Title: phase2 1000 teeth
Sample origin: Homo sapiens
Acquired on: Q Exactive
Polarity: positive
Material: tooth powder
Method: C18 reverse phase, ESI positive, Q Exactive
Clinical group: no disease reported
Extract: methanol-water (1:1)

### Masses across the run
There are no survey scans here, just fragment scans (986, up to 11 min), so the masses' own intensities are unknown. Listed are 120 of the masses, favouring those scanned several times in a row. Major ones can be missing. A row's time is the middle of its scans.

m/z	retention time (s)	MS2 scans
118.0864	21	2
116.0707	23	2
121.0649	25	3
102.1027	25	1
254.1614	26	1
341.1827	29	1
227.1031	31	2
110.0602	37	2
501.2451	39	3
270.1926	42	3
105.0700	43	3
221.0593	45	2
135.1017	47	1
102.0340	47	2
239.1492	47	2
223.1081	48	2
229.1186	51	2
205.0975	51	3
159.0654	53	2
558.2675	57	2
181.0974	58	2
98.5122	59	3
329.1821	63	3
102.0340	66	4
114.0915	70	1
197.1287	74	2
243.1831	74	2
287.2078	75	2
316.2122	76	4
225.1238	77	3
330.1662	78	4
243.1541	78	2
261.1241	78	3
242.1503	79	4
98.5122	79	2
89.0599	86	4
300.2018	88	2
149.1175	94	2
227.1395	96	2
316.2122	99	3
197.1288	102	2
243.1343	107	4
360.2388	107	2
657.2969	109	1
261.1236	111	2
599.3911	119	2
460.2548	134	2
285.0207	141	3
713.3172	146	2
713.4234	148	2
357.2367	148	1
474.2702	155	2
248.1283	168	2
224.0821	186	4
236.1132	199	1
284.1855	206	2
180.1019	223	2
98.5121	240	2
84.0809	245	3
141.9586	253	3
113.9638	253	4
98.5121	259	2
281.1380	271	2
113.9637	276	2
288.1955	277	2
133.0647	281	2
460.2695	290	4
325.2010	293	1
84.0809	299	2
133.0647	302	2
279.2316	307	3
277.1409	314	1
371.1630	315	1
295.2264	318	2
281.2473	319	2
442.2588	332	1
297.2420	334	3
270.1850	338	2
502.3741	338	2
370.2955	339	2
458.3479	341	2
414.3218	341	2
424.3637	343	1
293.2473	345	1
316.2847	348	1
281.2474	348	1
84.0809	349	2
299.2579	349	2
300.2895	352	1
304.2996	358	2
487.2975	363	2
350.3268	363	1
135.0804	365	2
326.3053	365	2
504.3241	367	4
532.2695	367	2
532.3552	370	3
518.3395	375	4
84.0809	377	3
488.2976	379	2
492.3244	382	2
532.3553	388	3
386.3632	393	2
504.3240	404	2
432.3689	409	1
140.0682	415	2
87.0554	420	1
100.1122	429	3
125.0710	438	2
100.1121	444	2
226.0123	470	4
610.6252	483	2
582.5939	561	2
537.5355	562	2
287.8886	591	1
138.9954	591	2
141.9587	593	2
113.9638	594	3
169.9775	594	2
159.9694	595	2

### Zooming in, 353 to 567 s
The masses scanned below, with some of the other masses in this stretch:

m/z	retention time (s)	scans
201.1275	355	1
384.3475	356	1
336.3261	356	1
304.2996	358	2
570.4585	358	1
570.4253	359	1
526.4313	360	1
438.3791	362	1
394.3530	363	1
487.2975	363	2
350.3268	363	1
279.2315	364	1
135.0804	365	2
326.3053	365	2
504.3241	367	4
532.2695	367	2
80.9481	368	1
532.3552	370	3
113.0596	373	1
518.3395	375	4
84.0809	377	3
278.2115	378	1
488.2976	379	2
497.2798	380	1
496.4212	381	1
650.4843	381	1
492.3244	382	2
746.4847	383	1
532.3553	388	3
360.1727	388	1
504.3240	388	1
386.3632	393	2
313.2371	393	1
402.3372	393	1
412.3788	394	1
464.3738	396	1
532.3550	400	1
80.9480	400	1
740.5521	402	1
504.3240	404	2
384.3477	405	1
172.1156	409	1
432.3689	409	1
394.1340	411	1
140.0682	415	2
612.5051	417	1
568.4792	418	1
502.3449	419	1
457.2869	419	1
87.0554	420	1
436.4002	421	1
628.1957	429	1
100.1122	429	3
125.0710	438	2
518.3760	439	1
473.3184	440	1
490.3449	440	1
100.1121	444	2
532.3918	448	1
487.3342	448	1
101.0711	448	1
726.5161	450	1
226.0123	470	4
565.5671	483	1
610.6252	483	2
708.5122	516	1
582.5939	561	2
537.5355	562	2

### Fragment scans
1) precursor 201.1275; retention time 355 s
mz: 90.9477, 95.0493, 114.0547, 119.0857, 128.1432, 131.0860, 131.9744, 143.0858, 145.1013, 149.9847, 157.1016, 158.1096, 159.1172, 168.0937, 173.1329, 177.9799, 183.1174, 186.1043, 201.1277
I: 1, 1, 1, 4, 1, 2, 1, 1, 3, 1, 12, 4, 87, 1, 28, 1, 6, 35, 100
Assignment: Composition C14H17O+; not identified further. (p = 0.99).
Fragment ions: m/z 119.0857 C9H11+ loss of C5H6O; m/z 157.1016 C12H13+ loss of C2H4O; m/z 159.1172 C12H15+ loss of C2H2O; m/z 173.1329 C13H17+ loss of CO; m/z 183.1174 C14H15+ loss of H2O; m/z 186.1043 C13H14O+•; m/z 201.1277 C14H17O+ (precursor)

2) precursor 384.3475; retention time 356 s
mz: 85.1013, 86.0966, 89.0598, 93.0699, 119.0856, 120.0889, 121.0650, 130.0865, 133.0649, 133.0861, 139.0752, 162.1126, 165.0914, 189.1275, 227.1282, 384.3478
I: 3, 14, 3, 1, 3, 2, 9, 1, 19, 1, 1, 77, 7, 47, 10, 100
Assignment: Best ion formula, uncertain: C23H46NO3+. (p = 0.65).
Fragment ions: m/z 86.0966 C5H12N+; m/z 119.0856 C9H11+; m/z 121.0650 C8H9O+; m/z 133.0649 C9H9O+; m/z 162.1126 C7H16NO3+; m/z 165.0914 C10H13O2+; m/z 189.1275 C13H17O+; m/z 384.3478 C23H46NO3+ (precursor)

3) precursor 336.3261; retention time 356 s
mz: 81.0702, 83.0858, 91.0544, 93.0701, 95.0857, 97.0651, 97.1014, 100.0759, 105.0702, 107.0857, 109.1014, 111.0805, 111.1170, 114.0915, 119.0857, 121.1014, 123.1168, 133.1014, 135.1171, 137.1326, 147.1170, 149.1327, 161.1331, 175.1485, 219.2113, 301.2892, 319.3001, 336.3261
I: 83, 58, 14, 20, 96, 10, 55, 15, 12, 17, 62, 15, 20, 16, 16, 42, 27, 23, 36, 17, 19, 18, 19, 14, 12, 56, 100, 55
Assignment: C22H42NO+; most likely C22H41NO as [M+H]+. No structure assigned. (p = 0.95).
Fragment ions: m/z 81.0702 C6H9+; m/z 83.0858 C6H11+; m/z 91.0544 C7H7+; m/z 93.0701 C7H9+; m/z 95.0857 C7H11+; m/z 97.0651 C6H9O+; m/z 97.1014 C7H13+; m/z 100.0759 C5H10NO+; m/z 105.0702 C8H9+; m/z 107.0857 C8H11+; m/z 109.1014 C8H13+; m/z 111.0805 C7H11O+; m/z 111.1170 C8H15+; m/z 114.0915 C6H12NO+; m/z 119.0857 C9H11+; m/z 121.1014 C9H13+; m/z 123.1168 C9H15+; m/z 133.1014 C10H13+; m/z 135.1171 C10H15+; m/z 137.1326 C10H17+ loss of C12H25NO; m/z 147.1170 C11H15+; m/z 149.1327 C11H17+ loss of C11H25NO; m/z 161.1331 C12H17+; m/z 175.1485 C13H19+; m/z 219.2113 C16H27+ loss of C6H15NO; m/z 301.2892 C22H37+ loss of H2O + NH3; m/z 319.3001 C22H39O+ loss of NH3; m/z 336.3261 C22H42NO+ (precursor)

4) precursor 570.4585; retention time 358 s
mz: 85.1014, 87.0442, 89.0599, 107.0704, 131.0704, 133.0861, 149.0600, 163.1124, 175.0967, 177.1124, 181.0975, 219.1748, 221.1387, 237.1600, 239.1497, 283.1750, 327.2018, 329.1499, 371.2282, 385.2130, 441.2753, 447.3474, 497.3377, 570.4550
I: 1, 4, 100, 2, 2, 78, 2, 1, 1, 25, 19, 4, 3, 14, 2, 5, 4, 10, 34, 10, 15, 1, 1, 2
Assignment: C29H64NO9+; most likely C29H60O9 as [M+NH4]+. No structure assigned. (p = 0.93). Class: Organooxygen compounds.
Structure candidates for C29H60O9 [M+NH4]+, most likely first: CCCCCCCCCCCC(C)OCCOCCOCCOCCOCCOCCOCCOCCO 0.26; CCCCCCCCCCCCCOCCOCCOCCOCCOCCOCCOCCOCCO 0.14; CCCCCCCCCCC(CC)OCCOCCOCCOCCOCCOCCOCCOCCO (in silico) 0.04; CCCCCCC(CCCCCC)OCCOCCOCCOCCOCCOCCOCCOCCO (in silico) 0.03; none of these 0.53
Fragment ions: m/z 89.0599 C4H9O2+; m/z 133.0861 C6H13O3+; m/z 177.1124 C8H17O4+; m/z 219.1748 C15H23O+; m/z 283.1750 C12H27O7+; m/z 371.2282 C16H35O9+ loss of C13H29N; m/z 570.4550 C29H64NO9+ (precursor)

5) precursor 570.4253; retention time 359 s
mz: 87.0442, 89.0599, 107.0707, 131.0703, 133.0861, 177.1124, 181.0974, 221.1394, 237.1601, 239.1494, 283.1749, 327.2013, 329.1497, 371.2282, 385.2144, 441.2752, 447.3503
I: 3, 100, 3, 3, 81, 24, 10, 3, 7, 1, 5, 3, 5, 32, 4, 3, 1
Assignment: Best structure, with high confidence: Antioxidant 1024, CC(C)(C)c1cc(CCC(=O)NNC(=O)CCc2cc(C(C)(C)C)c(O)c(C(C)(C)C)c2)cc(C(C)(C)C)c1O (C34H52N2O4, [M+NH4]+). (p = 0.90).
Structure candidates for C34H52N2O4 [M+NH4]+, most likely first: Antioxidant 1024, CC(C)(C)c1cc(CCC(=O)NNC(=O)CCc2cc(C(C)(C)C)c(O)c(C(C)(C)C)c2)cc(C(C)(C)C)c1O 0.90; none of these 0.10
Fragment ions: m/z 181.0974 C9H13N2O2+; m/z 237.1601 C13H21N2O2+; m/z 329.1497 C18H21N2O4+

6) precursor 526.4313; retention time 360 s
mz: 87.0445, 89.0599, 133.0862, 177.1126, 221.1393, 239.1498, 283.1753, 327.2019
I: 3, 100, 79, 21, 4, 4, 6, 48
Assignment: C27H60NO8+; most likely C27H56O8 as [M+NH4]+. No structure assigned. (p = 0.99). Class: Organooxygen compounds.
Structure candidates for C27H56O8 [M+NH4]+, most likely first: CCCCCCCCCCCCCOCCOCCOCCOCCOCCOCCOCCO 0.19; CCCCCCCCCCCC(C)OCCOCCOCCOCCOCCOCCOCCO (in silico) 0.10; none of these 0.71
Fragment ions: m/z 283.1753 C12H27O7+; m/z 327.2019 C14H31O8+ loss of C13H29N

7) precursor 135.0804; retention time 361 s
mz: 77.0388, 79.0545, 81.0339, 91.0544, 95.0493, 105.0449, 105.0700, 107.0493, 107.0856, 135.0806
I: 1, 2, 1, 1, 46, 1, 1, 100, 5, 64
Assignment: Composition C9H11O+; not identified further. (p = 1.00).
Fragment ions: m/z 95.0493 C6H7O+ loss of C3H4; m/z 107.0493 C7H7O+ loss of C2H4; m/z 107.0856 C8H11+ loss of CO; m/z 135.0806 C9H11O+ (precursor)

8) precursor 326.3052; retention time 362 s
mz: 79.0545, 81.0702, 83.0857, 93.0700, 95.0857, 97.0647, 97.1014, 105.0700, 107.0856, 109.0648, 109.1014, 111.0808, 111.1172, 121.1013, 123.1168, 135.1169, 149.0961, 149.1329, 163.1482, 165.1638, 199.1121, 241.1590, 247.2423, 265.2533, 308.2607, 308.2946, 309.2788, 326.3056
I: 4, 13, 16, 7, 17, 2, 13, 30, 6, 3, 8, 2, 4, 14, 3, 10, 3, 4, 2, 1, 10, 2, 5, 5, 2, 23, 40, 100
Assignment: [M+H]+ of NAE 18:1, C20H39NO2. (p = 0.96).
Fragment ions: m/z 79.0545 C6H7+; m/z 81.0702 C6H9+; m/z 83.0857 C6H11+; m/z 93.0700 C7H9+; m/z 95.0857 C7H11+; m/z 97.0647 C6H9O+; m/z 97.1014 C7H13+; m/z 105.0700 C8H9+; m/z 107.0856 C8H11+; m/z 109.0648 C7H9O+; m/z 109.1014 C8H13+; m/z 111.1172 C8H15+; m/z 121.1013 C9H13+; m/z 123.1168 C9H15+; m/z 135.1169 C10H15+; m/z 149.0961 C10H13O+; m/z 149.1329 C11H17+; m/z 163.1482 C12H19+; m/z 247.2423 C18H31+; m/z 265.2533 C18H33O+ loss of C2H7NO; m/z 308.2946 C20H38NO+ loss of H2O; m/z 309.2788 C20H37O2+ loss of NH3; m/z 326.3056 C20H40NO2+ (precursor)

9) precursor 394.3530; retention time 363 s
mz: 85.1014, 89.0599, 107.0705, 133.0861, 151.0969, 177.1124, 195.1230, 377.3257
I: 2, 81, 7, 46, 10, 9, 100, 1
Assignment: C21H48NO5+; most likely C21H44O5 as [M+NH4]+. No structure assigned. (p = 0.98). Class: Organooxygen compounds.
Structure candidates for C21H44O5 [M+NH4]+, most likely first: 2-[2-[2-(2-tridecoxyethoxy)ethoxy]ethoxy]ethanol, CCCCCCCCCCCCCOCCOCCOCCOCCO 0.13; 2-[2-[2-(2-tridecan-7-yloxyethoxy)ethoxy]ethoxy]ethanol, CCCCCCC(CCCCCC)OCCOCCOCCOCCO 0.06; CCCCCCCCCCCC(C)OCCOCCOCCOCCO (in silico) 0.04; none of these 0.77
Fragment ions: m/z 107.0705 C4H11O3+; m/z 151.0969 C6H15O4+; m/z 195.1230 C8H19O5+ loss of C13H29N

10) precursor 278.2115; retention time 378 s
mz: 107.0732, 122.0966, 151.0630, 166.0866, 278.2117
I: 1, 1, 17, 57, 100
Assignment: Best structure, with high confidence: 2-Ethylhexyl 4-(dimethylamino)benzoate, CCCCC(CC)COC(=O)c1ccc(N(C)C)cc1 (C17H27NO2, [M+H]+). (p = 0.93). Class: Benzene and substituted derivatives.
Structure candidates for C17H27NO2 [M+H]+, most likely first: 2-Ethylhexyl 4-(dimethylamino)benzoate, CCCCC(CC)COC(=O)c1ccc(N(C)C)cc1 0.93; none of these 0.07
Fragment ions: m/z 151.0630 C8H9NO2+•; m/z 166.0866 C9H12NO2+ loss of C8H16; m/z 278.2117 C17H28NO2+ (precursor)

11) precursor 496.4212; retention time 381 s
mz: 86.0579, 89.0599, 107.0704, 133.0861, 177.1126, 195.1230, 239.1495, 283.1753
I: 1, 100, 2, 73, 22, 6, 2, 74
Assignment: C26H58NO7+; most likely C26H54O7 as [M+NH4]+. No structure assigned. (p = 0.92).
Fragment ions: m/z 195.1230 C8H19O5+; m/z 283.1753 C12H27O7+

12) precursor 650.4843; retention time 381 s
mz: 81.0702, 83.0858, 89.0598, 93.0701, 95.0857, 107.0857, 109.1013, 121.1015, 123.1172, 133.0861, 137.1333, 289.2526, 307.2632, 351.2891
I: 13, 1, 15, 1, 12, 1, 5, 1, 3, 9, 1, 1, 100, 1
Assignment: C34H68NO10+; most likely C34H64O10 as [M+NH4]+. No structure assigned. (p = 0.94). Class: Fatty Acyls.
Structure candidates for C34H64O10 [M+NH4]+, most likely first: CCCCCC=CCC=CCCCCCCCC(=O)OCCOCCOCCOCCOCCOCCOCCOCCO (in silico) 0.19; none of these 0.81
Fragment ions: m/z 81.0702 C6H9+; m/z 95.0857 C7H11+; m/z 109.1013 C8H13+; m/z 307.2632 C20H35O2+

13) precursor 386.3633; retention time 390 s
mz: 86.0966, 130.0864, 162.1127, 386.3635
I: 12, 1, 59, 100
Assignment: Composition C23H48NO3+; not identified further. (p = 0.97).
Fragment ions: m/z 86.0966 C5H12N+; m/z 162.1127 C7H16NO3+; m/z 386.3635 C23H48NO3+ (precursor)

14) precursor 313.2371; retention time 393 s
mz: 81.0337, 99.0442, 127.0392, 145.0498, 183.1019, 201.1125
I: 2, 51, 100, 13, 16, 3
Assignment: C18H33O4+; most likely C18H32O4 as [M+H]+. No structure assigned. (p = 0.94). Class: Fatty Acyls.
Fragment ions: m/z 99.0442 C5H7O2+; m/z 127.0392 C6H7O3+ loss of C12H26O; m/z 145.0498 C6H9O4+ loss of C12H24; m/z 183.1019 C10H15O3+ loss of C8H18O

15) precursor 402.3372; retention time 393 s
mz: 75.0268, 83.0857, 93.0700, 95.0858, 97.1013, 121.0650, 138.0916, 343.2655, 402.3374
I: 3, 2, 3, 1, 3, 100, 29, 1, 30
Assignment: C26H44NO2+; most likely C26H43NO2 as [M+H]+. No structure assigned. (p = 0.94). Class: Phenols.
Fragment ions: m/z 121.0650 C8H9O+; m/z 138.0916 C8H12NO+; m/z 402.3374 C26H44NO2+ (precursor)

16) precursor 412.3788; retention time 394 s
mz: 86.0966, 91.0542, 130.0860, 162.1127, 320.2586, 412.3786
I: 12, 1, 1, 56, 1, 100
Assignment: Composition C25H50NO3+; not identified further. (p = 0.96).
Fragment ions: m/z 86.0966 C5H12N+; m/z 162.1127 C7H16NO3+; m/z 412.3786 C25H50NO3+ (precursor)

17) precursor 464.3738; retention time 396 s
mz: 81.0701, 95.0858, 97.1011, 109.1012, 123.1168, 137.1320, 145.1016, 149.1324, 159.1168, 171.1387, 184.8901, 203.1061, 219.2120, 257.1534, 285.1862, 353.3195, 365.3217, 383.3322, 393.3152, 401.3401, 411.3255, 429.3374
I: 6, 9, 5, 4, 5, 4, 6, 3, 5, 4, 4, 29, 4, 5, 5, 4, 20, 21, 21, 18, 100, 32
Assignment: C28H50NO4+; most likely C28H46O4 as [M+NH4]+. No structure assigned. (p = 0.98). Class: Steroids and steroid derivatives.
Structure candidates for C28H46O4 [M+NH4]+, most likely first: CC(C)CCCC(C)C1CCC2C3C4OC(C)C5(CCC(O)CC5(O)C4=O)C3CCC12C 0.10; CC(C)CCCC(C)C1CCC2C3=C(CCC21C)C1(C)CCC(O)CC1(CCO)C(=O)O3 0.05; CC(C)CCCC(C)C1CCC2C3C(O)C=C4CC(O)CC(C(=O)O)C4(C)C3CCC12C 0.04; CC(C)CCCC(C)C1CCC2C3C(CCC12C)C1(C)C(=CC3(O)O)CCCC1C(=O)O 0.03; CC(C)CCCC(C)C1CCC2C3CC(=O)C4(O)CC(OC=O)CCC4(C)C3CCC12C 0.03; none of these 0.75
Fragment ions: m/z 81.0701 C6H9+; m/z 95.0858 C7H11+; m/z 97.1011 C7H13+; m/z 109.1012 C8H13+; m/z 123.1168 C9H15+; m/z 137.1320 C10H17+; m/z 145.1016 C11H13+; m/z 159.1168 C12H15+; m/z 203.1061 C13H15O2+; m/z 219.2120 C16H27+; m/z 353.3195 C26H41+; m/z 365.3217 C27H41+; m/z 383.3322 C27H43O+; m/z 393.3152 C28H41O+; m/z 401.3401 C27H45O2+ loss of CH5NO2; m/z 411.3255 C28H43O2+ loss of 2 H2O + NH3; m/z 429.3374 C28H45O3+ loss of H2O + NH3

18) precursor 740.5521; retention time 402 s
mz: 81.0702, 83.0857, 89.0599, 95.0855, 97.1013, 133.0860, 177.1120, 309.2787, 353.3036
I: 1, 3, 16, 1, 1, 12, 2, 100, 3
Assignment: C38H78NO12+; most likely C38H74O12 as [M+NH4]+. No structure assigned. (p = 0.99). Class: Fatty Acyls.
Structure candidates for C38H74O12 [M+NH4]+, most likely first: CCCCCCCCC=CCCCCCCCC(=O)OCCOCCOCCOCCOCCOCCOCCOCCOCCOCCO (in silico) 0.22; none of these 0.78
Fragment ions: m/z 89.0599 C4H9O2+; m/z 133.0860 C6H13O3+; m/z 309.2787 C20H37O2+

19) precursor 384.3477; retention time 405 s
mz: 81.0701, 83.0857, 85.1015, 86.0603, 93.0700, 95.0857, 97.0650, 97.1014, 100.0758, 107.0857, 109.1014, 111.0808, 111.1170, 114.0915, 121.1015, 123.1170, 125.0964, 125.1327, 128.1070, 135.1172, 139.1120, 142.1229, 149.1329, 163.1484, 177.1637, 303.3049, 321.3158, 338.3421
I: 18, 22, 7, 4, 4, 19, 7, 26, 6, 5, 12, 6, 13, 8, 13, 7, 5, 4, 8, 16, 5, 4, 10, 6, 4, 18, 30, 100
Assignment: C23H46NO3+; most likely C23H45NO3 as [M+H]+. No structure assigned. (p = 0.98).
Structure candidates for C23H45NO3 [M+H]+, most likely first: 23-amino-23-oxotricosanoic acid, NC(=O)CCCCCCCCCCCCCCCCCCCCCC(=O)O 0.14; none of these 0.86
Fragment ions: m/z 81.0701 C6H9+; m/z 83.0857 C6H11+; m/z 85.1015 C6H13+; m/z 86.0603 C4H8NO+; m/z 93.0700 C7H9+; m/z 95.0857 C7H11+; m/z 97.0650 C6H9O+; m/z 97.1014 C7H13+; m/z 100.0758 C5H10NO+; m/z 107.0857 C8H11+; m/z 109.1014 C8H13+; m/z 111.0808 C7H11O+; m/z 111.1170 C8H15+; m/z 114.0915 C6H12NO+; m/z 121.1015 C9H13+; m/z 123.1170 C9H15+; m/z 125.0964 C8H13O+; m/z 128.1070 C7H14NO+; m/z 135.1172 C10H15+; m/z 139.1120 C9H15O+; m/z 149.1329 C11H17+; m/z 163.1484 C12H19+; m/z 303.3049 C22H39+; m/z 321.3158 C22H41O+ loss of CH5NO2; m/z 338.3421 C22H44NO+ loss of CH2O2

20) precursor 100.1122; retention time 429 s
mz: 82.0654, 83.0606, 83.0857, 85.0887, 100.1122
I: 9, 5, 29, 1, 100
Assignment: Composition C6H14N+; not identified further. (p = 1.00).
Fragment ions: m/z 83.0857 C6H11+ loss of NH3; m/z 100.1122 C6H14N+ (precursor)

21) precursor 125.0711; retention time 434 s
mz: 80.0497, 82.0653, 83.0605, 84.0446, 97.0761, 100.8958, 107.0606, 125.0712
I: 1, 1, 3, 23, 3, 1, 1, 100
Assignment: Composition C6H9N2O+; not identified further. (p = 1.00).
Fragment ions: m/z 83.0605 C4H7N2+ loss of C2H2O; m/z 84.0446 C4H6NO+ loss of C2H3N; m/z 97.0761 C5H9N2+ loss of CO; m/z 107.0606 C6H7N2+ loss of H2O; m/z 125.0712 C6H9N2O+ (precursor)

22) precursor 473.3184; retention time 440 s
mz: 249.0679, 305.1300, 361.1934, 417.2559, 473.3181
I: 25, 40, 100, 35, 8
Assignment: C29H46O3P+; most likely C29H45O3P as [M+H]+. No structure assigned. (p = 0.93). Class: Benzene and substituted derivatives.
Structure candidates for C29H45O3P [M+H]+, most likely first: CC(C)(C)c1ccc(OP(C)(=O)Oc2ccc(C(C)(C)C)cc2C(C)(C)C)c(C(C)(C)C)c1 0.25; bis(2,4-ditert-butylphenyl) methyl phosphite, COP(Oc1ccc(C(C)(C)C)cc1C(C)(C)C)Oc1ccc(C(C)(C)C)cc1C(C)(C)C 0.14; Cc1cc(C(C)(C)C)c(OP(O)Oc2ccc(C(C)(C)C)cc2C(C)(C)C)c(C(C)(C)C)c1 0.11; none of these 0.50
Fragment ions: m/z 249.0679 C13H14O3P+; m/z 305.1300 C17H22O3P+ loss of C12H24; m/z 361.1934 C21H30O3P+ loss of C8H16; m/z 417.2559 C25H38O3P+ loss of C4H8; m/z 473.3181 C29H46O3P+ (precursor)

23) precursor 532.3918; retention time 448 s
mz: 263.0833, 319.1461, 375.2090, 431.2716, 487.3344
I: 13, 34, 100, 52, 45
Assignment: Composition C32H55NO3P+; not identified further. (p = 0.98). Class: Benzene and substituted derivatives.
Fragment ions: m/z 263.0833 C14H16O3P+; m/z 319.1461 C18H24O3P+; m/z 375.2090 C22H32O3P+ loss of C10H23N; m/z 431.2716 C26H40O3P+ loss of C6H15N; m/z 487.3344 C30H48O3P+ loss of C2H7N

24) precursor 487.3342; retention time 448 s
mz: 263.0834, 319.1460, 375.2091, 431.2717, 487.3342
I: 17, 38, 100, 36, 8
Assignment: C30H48O3P+; most likely C30H47O3P as [M+H]+. No structure assigned. (p = 0.98). Class: Benzene and substituted derivatives.
Structure candidates for C30H47O3P [M+H]+, most likely first: CCP(=O)(Oc1ccc(C(C)(C)C)cc1C(C)(C)C)Oc1ccc(C(C)(C)C)cc1C(C)(C)C (in silico) 0.08; bis(2,4-ditert-butyl-6-methylphenyl) hydrogen phosphite, Cc1cc(C(C)(C)C)cc(C(C)(C)C)c1OP(O)Oc1c(C)cc(C(C)(C)C)cc1C(C)(C)C 0.06; bis(2,4-ditert-butylphenyl) ethyl phosphite, CCOP(Oc1ccc(C(C)(C)C)cc1C(C)(C)C)Oc1ccc(C(C)(C)C)cc1C(C)(C)C 0.04; bis(2,6-ditert-butyl-4-methylphenyl) hydrogen phosphite, Cc1cc(C(C)(C)C)c(OP(O)Oc2c(C(C)(C)C)cc(C)cc2C(C)(C)C)c(C(C)(C)C)c1 0.04; none of these 0.78
Fragment ions: m/z 263.0834 C14H16O3P+; m/z 319.1460 C18H24O3P+ loss of C12H24; m/z 375.2091 C22H32O3P+ loss of C8H16; m/z 431.2717 C26H40O3P+ loss of C4H8; m/z 487.3342 C30H48O3P+ (precursor)

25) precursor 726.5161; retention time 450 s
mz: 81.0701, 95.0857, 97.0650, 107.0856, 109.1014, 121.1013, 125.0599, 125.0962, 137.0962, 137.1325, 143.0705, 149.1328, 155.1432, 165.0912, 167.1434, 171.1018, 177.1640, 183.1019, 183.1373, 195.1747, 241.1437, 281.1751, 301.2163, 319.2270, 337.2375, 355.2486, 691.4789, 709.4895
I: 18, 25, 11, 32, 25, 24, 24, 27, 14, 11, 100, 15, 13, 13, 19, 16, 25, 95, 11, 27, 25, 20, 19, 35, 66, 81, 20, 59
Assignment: Composition C40H72NO10+; not identified further. (p = 0.98).
Fragment ions: m/z 81.0701 C6H9+; m/z 95.0857 C7H11+; m/z 97.0650 C6H9O+; m/z 107.0856 C8H11+; m/z 109.1014 C8H13+; m/z 121.1013 C9H13+; m/z 125.0599 C7H9O2+; m/z 125.0962 C8H13O+; m/z 137.0962 C9H13O+; m/z 137.1325 C10H17+; m/z 143.0705 C7H11O3+; m/z 149.1328 C11H17+; m/z 155.1432 C10H19O+; m/z 165.0912 C10H13O2+; m/z 167.1434 C11H19O+; m/z 171.1018 C9H15O3+; m/z 177.1640 C13H21+; m/z 183.1019 C10H15O3+; m/z 183.1373 C11H19O2+; m/z 195.1747 C13H23O+; m/z 241.1437 C13H21O4+; m/z 281.1751 C16H25O4+; m/z 301.2163 C20H29O2+; m/z 319.2270 C20H31O3+; m/z 337.2375 C20H33O4+; m/z 355.2486 C20H35O5+; m/z 691.4789 C40H67O9+ loss of H2O + NH3; m/z 709.4895 C40H69O10+ loss of NH3

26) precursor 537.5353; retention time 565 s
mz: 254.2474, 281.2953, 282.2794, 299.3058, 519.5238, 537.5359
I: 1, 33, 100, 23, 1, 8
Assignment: Composition C34H69N2O2+; not identified further. (p = 1.00). Class: Fatty Acyls.
Fragment ions: m/z 281.2953 C18H37N2+; m/z 282.2794 C18H36NO+; m/z 299.3058 C18H39N2O+; m/z 537.5359 C34H69N2O2+ (precursor)

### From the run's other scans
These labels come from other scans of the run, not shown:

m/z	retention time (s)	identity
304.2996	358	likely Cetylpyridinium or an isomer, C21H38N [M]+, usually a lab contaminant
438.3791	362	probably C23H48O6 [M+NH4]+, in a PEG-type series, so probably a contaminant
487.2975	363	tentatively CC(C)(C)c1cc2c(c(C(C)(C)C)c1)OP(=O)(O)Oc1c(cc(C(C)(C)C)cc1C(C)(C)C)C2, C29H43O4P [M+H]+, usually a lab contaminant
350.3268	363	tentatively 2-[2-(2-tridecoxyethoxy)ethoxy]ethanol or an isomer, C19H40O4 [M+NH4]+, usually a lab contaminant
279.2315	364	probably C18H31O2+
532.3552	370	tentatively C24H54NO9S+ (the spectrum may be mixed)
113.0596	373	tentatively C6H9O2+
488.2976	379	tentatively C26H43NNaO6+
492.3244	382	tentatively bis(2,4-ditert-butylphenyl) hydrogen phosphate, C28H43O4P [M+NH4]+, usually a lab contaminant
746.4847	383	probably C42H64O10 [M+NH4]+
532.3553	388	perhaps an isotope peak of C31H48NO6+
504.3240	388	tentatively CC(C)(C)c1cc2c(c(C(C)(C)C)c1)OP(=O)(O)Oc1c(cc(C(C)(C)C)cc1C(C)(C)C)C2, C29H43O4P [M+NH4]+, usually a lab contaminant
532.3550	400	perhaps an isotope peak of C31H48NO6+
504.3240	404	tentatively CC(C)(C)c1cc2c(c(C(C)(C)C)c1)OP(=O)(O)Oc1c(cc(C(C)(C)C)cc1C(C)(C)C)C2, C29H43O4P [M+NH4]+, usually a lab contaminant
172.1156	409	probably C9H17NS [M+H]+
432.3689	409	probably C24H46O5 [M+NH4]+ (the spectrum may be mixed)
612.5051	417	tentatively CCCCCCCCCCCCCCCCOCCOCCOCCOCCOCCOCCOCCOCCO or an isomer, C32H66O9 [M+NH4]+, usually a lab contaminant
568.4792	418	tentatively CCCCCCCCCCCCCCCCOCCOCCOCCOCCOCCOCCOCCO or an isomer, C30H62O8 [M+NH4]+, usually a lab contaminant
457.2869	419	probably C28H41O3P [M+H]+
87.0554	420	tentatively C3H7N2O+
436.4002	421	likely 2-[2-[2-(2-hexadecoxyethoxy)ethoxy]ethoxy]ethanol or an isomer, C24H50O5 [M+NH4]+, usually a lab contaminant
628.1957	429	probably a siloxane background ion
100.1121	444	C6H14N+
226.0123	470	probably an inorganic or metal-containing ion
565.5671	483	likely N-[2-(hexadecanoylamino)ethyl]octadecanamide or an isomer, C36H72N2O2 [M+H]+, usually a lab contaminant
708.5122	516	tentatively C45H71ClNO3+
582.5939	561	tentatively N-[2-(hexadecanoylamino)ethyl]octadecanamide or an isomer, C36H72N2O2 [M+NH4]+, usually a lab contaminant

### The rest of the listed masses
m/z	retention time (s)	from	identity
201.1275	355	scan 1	C14H17O+
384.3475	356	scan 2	tentatively C23H46NO3+
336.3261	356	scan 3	probably C22H41NO [M+H]+
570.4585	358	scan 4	probably C29H60O9 [M+NH4]+, in a PEG-type series, so probably a contaminant
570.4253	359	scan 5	Antioxidant 1024, C34H52N2O4 [M+NH4]+, usually a lab contaminant
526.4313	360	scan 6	probably C27H56O8 [M+NH4]+, in a PEG-type series, so probably a contaminant
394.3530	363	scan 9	probably C21H44O5 [M+NH4]+, in a PEG-type series, so probably a contaminant
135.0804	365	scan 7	C9H11O+
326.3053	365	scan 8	NAE 18:1, C20H39NO2 [M+H]+
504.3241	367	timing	probably [M+NH4]+ of the molecule that gives 487.2975 (C29H43O4P), usually a lab contaminant
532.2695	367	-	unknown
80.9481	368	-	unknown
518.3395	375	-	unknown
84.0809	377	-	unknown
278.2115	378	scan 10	2-Ethylhexyl 4-(dimethylamino)benzoate, C17H27NO2 [M+H]+
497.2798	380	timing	probably [M+Na]+ of the molecule that gives 492.3244 (C28H43O4P), usually a lab contaminant
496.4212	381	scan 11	probably C26H54O7 [M+NH4]+
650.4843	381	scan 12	probably C34H64O10 [M+NH4]+
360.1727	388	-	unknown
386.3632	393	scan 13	C23H48NO3+
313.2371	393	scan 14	probably C18H32O4 [M+H]+
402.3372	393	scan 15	probably C26H43NO2 [M+H]+
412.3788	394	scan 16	C25H50NO3+
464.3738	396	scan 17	probably C28H46O4 [M+NH4]+
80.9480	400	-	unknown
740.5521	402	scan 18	probably C38H74O12 [M+NH4]+
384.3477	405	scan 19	probably C23H45NO3 [M+H]+
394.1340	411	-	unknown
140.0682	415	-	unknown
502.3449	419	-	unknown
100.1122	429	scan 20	C6H14N+
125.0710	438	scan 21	C6H9N2O+
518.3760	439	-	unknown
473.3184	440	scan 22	probably C29H45O3P [M+H]+
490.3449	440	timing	probably [M+NH4]+ of the molecule that gives 473.3184 (C29H45O3P)
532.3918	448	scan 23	C32H55NO3P+
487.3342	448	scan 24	probably C30H47O3P [M+H]+
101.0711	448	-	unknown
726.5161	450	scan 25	C40H72NO10+
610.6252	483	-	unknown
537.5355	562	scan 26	C34H69N2O2+

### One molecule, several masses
- At 363 s, 2 masses probably come from one molecule, tentatively CC(C)(C)c1cc2c(c(C(C)(C)C)c1)OP(=O)(O)Oc1c(cc(C(C)(C)C)cc1C(C)(C)C)C2 (C29H43O4P), usually a lab contaminant: 487.2975 [M+H]+ and 504.3241 [M+NH4]+.
- At 382 s, 2 masses probably come from one molecule, tentatively bis(2,4-ditert-butylphenyl) hydrogen phosphate (C28H43O4P), usually a lab contaminant: 492.3244 [M+NH4]+ and 497.2798 [M+Na]+.
- At 440 s, 2 masses probably come from one molecule, C29H45O3P: 473.3184 [M+H]+ and 490.3449 [M+NH4]+.